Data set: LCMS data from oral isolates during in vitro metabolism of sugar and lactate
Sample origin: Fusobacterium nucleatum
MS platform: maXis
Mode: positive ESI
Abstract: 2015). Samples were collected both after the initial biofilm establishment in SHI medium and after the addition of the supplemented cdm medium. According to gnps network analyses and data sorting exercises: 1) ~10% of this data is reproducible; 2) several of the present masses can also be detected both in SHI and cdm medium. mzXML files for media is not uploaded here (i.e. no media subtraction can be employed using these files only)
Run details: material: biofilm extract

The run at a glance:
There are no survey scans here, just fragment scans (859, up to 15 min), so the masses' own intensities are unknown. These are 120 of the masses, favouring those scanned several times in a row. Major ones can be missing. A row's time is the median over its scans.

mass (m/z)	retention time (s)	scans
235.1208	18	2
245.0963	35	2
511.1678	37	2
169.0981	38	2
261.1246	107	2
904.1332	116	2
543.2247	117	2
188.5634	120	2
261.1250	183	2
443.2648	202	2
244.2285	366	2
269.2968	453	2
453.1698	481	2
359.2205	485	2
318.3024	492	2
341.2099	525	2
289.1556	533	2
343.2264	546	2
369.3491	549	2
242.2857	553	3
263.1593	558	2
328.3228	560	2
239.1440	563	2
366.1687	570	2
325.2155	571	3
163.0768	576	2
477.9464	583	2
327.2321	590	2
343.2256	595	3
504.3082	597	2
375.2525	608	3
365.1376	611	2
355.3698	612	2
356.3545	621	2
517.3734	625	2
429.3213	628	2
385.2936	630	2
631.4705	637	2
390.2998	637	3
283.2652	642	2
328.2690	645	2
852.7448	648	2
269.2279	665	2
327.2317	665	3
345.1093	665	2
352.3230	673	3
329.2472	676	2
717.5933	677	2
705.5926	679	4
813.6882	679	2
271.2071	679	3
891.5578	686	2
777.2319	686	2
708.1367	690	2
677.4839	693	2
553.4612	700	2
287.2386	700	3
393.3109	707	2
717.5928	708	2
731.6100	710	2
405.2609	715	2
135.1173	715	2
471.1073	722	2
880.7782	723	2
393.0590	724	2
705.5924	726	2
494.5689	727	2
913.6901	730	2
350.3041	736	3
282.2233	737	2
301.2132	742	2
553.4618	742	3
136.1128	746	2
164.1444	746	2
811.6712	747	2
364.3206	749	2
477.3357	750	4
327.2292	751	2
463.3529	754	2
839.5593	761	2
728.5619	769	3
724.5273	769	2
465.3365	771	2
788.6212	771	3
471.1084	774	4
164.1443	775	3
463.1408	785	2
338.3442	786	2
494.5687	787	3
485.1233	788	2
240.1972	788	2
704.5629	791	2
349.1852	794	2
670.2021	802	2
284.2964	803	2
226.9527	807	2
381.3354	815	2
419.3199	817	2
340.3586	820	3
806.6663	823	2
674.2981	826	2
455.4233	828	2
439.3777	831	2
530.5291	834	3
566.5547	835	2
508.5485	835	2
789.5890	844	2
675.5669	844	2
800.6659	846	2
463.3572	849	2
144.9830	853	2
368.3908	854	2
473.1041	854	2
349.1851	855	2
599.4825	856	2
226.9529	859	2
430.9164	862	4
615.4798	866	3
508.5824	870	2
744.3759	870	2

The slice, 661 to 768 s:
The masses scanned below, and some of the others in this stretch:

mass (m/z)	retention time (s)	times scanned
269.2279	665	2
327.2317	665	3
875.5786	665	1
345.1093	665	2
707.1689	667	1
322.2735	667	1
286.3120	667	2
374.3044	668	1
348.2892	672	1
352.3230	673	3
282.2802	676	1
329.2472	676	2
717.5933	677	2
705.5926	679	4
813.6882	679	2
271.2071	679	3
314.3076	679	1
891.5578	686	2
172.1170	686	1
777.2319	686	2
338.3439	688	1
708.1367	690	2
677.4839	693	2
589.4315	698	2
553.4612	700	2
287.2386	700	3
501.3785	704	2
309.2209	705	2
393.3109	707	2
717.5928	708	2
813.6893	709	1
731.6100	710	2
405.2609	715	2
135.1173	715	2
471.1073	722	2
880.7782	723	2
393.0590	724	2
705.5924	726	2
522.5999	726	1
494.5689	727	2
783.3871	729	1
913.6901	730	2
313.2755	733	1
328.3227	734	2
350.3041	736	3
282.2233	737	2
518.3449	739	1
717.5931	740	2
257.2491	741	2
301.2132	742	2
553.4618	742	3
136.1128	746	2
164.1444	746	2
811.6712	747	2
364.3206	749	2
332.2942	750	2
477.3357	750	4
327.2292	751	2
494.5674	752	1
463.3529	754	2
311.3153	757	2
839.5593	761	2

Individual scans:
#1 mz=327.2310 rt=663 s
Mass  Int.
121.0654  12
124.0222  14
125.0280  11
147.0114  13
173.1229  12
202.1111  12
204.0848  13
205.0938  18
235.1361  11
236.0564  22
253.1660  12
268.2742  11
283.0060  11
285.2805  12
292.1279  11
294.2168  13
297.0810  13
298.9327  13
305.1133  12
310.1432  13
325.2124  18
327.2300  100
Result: Best ion formula, uncertain: C20H32NaO2+. This ion alone may not settle the call. Much of the strong signal is not assigned to this ion.

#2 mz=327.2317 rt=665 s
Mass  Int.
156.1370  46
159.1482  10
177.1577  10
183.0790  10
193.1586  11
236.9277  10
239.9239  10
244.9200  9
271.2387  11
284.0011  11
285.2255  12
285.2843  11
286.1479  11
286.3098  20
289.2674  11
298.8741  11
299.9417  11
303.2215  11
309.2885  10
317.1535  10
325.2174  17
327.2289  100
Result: Best ion formula, uncertain: C20H32NaO2+. This ion alone may not settle the call. Much of the strong signal is not assigned to this ion.

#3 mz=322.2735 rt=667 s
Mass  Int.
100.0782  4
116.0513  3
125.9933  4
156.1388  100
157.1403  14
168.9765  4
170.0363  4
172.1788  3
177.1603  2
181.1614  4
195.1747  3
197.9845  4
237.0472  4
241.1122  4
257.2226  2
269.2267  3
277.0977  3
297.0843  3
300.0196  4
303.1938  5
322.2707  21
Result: Best ion formula, uncertain: C20H36NO2+. A better scan would help confirm this.
Annotated peaks:
- m/z 322.2707 C20H36NO2+ (precursor)
- m/z 156.1388 C9H18NO+

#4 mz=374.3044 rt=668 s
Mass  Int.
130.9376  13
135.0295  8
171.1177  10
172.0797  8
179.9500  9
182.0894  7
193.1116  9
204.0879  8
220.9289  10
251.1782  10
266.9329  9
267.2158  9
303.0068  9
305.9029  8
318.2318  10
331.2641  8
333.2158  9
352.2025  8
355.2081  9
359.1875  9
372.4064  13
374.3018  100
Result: Best ion formula, uncertain: C22H41NNaO2+. This ion alone may not settle the call.

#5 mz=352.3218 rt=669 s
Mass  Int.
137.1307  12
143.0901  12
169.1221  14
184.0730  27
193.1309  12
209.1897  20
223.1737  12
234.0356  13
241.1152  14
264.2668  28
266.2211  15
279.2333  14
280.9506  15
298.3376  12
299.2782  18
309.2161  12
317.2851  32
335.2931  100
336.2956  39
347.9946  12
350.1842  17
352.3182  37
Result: Best ion formula, uncertain: C22H42NO2+. A better scan would help confirm this. Much of the strong signal is not assigned to this ion.

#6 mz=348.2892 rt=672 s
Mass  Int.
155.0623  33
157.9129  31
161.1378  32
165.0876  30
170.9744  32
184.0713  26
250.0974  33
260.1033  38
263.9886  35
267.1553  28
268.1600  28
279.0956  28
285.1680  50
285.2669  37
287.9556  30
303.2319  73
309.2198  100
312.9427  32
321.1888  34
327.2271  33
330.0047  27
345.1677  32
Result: Best ion formula, uncertain: C20H39NNaO2+. This ion alone may not settle the call. Much of the strong signal is not assigned to this ion.

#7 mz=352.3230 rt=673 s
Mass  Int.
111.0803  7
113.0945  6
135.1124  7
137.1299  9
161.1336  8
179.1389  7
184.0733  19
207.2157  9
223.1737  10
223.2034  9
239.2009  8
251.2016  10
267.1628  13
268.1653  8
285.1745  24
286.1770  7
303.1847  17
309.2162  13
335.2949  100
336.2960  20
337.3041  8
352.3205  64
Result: Best ion formula, uncertain: C22H42NO2+.

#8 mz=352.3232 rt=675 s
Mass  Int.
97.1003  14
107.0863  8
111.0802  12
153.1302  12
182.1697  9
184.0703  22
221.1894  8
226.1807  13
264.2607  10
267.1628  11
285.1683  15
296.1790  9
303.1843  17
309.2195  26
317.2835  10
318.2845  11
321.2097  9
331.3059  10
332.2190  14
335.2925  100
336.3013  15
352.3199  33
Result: Best ion formula, uncertain: C22H42NO2+.
Annotated peaks:
- m/z 352.3199 C22H42NO2+ (precursor)
- m/z 335.2925 C22H39O2+ (NH3 lost)
- m/z 317.2835 C22H37O+ (H2O + NH3 lost)
- m/z 226.1807 C13H24NO2+
- m/z 221.1894 C15H25O+
- m/z 111.0802 C7H11O+
- m/z 107.0863 C8H11+
- m/z 97.1003 C7H13+

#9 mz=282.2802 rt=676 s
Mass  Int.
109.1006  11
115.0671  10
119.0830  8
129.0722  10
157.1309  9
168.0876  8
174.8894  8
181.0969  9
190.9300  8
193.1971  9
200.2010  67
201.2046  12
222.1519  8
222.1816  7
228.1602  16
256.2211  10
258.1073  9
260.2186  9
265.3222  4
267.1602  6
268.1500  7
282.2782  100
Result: Best ion formula, uncertain: C18H36NO+.

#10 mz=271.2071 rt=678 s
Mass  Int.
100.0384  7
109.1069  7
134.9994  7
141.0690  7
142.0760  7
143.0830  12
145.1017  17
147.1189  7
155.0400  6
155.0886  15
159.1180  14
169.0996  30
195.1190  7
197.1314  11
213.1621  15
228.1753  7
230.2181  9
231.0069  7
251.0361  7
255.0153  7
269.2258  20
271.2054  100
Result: Best ion formula, uncertain: C19H27O+.

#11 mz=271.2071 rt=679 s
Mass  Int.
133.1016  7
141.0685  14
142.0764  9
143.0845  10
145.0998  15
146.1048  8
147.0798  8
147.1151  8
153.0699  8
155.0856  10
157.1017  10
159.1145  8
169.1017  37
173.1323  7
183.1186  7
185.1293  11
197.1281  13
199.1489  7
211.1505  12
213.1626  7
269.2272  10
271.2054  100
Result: Best ion formula, uncertain: C19H27O+.
Annotated peaks:
- m/z 271.2054 C19H27O+ (precursor)
- m/z 213.1626 C16H21+ (C3H6O lost)
- m/z 199.1489 C15H19+ (C4H8O lost)
- m/z 183.1186 C14H15+ (C5H12O lost)
- m/z 173.1323 C13H17+ (C6H10O lost)
- m/z 169.1017 C13H13+
- m/z 157.1017 C12H13+
- m/z 155.0856 C12H11+
- m/z 147.1151 C11H15+
- m/z 147.0798 C10H11O+
- m/z 145.0998 C11H13+
- m/z 143.0845 C11H11+
- m/z 141.0685 C11H9+
- m/z 133.1016 C10H13+

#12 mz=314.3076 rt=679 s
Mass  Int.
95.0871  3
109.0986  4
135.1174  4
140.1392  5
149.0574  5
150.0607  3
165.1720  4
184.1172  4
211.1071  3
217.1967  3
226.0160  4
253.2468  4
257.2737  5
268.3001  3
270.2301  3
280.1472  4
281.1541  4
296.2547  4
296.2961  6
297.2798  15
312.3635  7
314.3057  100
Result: Best ion formula, uncertain: C19H40NO2+.

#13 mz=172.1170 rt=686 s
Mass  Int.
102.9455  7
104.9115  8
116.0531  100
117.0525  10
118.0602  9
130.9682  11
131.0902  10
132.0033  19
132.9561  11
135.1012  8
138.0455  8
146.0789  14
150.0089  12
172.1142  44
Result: Ion C9H18NS+, likely [M+H]+ of C9H17NS; structure open. A better scan would help confirm this.
Candidates for C9H17NS [M+H]+, with the chance of each:
- CC1=NC(CC(C)C)SC1C 0.14
- something else 0.86
Annotated peaks:
- m/z 172.1142 C9H18NS+ (precursor)
- m/z 131.0902 C7H15S+ (C2H3N lost)
- m/z 116.0531 C5H10NS+ (C4H8 lost)

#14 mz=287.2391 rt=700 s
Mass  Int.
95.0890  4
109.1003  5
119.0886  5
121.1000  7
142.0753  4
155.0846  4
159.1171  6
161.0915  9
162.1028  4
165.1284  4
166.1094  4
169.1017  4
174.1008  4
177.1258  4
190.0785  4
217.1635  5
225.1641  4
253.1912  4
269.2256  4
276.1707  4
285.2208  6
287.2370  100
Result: Best ion formula, uncertain: C20H31O+.

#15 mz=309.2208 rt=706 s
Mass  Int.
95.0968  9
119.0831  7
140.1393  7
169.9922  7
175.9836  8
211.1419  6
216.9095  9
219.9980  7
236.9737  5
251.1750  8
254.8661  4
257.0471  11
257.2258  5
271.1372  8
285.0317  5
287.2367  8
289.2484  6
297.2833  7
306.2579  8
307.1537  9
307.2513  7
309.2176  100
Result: Best ion formula, uncertain: C20H30NaO+. This ion alone may not settle the call.

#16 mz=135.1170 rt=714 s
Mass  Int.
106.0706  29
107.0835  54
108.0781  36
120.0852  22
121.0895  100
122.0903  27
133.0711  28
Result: Best ion formula, uncertain: C10H15+. A better scan would help confirm this.

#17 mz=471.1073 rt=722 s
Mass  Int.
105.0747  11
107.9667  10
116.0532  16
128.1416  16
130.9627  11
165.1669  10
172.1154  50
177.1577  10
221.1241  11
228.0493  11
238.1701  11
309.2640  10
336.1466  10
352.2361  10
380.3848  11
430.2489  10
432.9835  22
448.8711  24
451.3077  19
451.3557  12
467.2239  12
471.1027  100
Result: Fragments with one fitting formula: 128.1416 C8H18N+.

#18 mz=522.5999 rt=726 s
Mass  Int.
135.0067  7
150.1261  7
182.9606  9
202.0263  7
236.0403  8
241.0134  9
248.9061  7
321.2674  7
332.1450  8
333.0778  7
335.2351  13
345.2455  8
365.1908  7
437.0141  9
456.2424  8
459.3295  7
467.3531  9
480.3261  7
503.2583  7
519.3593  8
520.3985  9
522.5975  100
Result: Best ion formula, uncertain: C36H76N+. A better scan would help confirm this.

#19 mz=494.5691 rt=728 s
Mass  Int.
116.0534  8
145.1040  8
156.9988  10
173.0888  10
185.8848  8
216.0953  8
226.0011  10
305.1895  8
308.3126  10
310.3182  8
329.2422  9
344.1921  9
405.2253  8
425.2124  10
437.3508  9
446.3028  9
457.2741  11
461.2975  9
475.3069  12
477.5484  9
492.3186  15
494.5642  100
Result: Best ion formula, uncertain: C34H72N+. A better scan would help confirm this.

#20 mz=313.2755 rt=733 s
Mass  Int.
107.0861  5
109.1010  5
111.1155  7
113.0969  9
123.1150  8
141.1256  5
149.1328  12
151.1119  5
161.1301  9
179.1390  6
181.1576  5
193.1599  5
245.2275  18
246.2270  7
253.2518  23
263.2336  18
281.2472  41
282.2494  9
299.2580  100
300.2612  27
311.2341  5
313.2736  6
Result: Ion C19H37O3+, likely [M+H]+ of C19H36O3; structure open.
Candidates for C19H36O3 [M+H]+, with the chance of each:
- Methyl 10-oxooctadecanoate, CCCCCCCCC(=O)CCCCCCCCC(=O)OC 0.44
- something else 0.56
Annotated peaks:
- m/z 313.2736 C19H37O3+ (precursor)
- m/z 299.2580 C18H35O3+ (CH2 lost)
- m/z 281.2472 C18H33O2+ (CH4O lost)
- m/z 263.2336 C18H31O+
- m/z 253.2518 C17H33O+ (C2H4O2 lost)
- m/z 245.2275 C18H29+
- m/z 181.1576 C12H21O+
- m/z 151.1119 C10H15O+
- m/z 149.1328 C11H17+
- m/z 141.1256 C9H17O+
- m/z 123.1150 C9H15+
- m/z 113.0969 C7H13O+
- m/z 111.1155 C8H15+
- m/z 109.1010 C8H13+
- m/z 107.0861 C8H11+

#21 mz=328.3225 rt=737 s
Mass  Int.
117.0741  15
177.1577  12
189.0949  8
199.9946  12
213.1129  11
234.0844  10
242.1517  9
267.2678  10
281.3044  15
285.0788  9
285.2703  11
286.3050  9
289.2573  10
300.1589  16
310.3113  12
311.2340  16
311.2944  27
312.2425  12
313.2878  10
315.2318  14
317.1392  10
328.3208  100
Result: The ion is C20H42NO2+.

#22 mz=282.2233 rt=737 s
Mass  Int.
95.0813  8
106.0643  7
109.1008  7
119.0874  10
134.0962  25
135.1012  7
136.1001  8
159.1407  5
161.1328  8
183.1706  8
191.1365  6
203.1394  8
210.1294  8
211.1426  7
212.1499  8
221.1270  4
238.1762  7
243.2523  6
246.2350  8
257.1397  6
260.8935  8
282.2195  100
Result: Best ion formula, uncertain: C20H28N+. A better scan would help confirm this.

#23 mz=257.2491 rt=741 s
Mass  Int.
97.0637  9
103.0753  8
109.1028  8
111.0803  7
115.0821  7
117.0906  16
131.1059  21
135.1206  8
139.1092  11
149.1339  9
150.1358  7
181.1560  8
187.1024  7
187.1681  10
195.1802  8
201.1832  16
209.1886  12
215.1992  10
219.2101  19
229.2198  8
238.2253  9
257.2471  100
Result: The ion is C16H33O2+.

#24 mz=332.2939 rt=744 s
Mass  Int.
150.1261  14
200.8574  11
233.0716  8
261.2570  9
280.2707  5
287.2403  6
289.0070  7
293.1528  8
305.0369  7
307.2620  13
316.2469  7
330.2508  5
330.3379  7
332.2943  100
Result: Best ion formula, uncertain: C20H39NNaO+. This ion alone may not settle the call.

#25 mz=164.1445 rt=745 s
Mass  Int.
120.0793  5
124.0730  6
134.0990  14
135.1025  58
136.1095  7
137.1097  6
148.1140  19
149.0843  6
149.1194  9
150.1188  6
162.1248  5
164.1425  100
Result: Ion C11H18N+, likely [M+H]+ of C11H17N; structure open. A better scan would help confirm this.
Annotated peaks:
- m/z 164.1425 C11H18N+ (precursor)
- m/z 120.0793 C8H10N+ (C3H8 lost)

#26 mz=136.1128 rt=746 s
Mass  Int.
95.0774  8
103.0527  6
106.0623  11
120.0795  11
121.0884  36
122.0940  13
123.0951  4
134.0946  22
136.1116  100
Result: The ion is C9H14N+. A better scan would help confirm this.

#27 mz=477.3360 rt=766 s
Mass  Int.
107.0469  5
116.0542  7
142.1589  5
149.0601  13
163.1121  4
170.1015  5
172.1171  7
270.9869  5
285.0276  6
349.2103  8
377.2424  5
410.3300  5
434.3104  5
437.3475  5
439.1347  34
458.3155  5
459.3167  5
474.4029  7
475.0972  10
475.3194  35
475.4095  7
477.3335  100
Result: Fragments with one fitting formula: 142.1589 C9H20N+.

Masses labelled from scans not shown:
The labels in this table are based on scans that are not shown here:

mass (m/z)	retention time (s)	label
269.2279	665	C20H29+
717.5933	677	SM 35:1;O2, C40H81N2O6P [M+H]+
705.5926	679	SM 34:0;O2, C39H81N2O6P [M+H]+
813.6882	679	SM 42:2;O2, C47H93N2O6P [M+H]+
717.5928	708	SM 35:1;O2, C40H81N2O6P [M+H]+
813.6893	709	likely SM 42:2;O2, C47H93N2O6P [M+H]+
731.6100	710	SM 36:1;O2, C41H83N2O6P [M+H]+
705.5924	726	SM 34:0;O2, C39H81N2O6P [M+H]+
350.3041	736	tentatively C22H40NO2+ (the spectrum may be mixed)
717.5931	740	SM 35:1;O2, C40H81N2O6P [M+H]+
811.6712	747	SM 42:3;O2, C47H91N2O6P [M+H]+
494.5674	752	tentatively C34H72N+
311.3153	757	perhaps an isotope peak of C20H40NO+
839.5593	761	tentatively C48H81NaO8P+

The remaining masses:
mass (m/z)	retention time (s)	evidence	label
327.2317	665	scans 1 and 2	tentatively C20H32NaO2+ (the spectrum may be mixed)
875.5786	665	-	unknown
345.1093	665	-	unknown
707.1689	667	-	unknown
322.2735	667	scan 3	tentatively C20H36NO2+
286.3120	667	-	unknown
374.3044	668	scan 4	tentatively C22H41NNaO2+
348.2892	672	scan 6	tentatively C20H39NNaO2+ (the spectrum may be mixed)
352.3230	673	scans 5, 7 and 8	tentatively C22H42NO2+ (the spectrum may be mixed)
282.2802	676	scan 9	tentatively C18H36NO+
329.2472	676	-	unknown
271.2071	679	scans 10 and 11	tentatively C19H27O+
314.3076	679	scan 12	tentatively C19H40NO2+
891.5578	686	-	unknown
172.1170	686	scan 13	probably C9H17NS [M+H]+
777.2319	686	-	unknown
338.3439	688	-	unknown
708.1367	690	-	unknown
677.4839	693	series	likely an ethoxylated polymer, one of a series with steps of C2H4O
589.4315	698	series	likely an ethoxylated polymer, one of a series with steps of C2H4O
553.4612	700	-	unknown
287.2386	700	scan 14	tentatively C20H31O+
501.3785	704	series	likely an ethoxylated polymer, one of a series with steps of C2H4O
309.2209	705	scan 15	tentatively C20H30NaO+
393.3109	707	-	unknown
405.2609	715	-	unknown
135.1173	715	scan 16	tentatively C10H15+
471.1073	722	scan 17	unknown
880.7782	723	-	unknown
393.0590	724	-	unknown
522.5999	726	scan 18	tentatively C36H76N+
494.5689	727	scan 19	tentatively C34H72N+
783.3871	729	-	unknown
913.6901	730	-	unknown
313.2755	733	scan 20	probably C19H36O3 [M+H]+
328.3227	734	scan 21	probably C20H42NO2+
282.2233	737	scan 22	tentatively C20H28N+
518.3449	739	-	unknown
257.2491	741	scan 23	probably C16H33O2+
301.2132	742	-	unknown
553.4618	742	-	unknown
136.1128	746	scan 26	probably C9H14N+
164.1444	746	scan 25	probably C11H17N [M+H]+
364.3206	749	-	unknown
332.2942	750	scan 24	tentatively C20H39NNaO+
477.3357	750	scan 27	unknown
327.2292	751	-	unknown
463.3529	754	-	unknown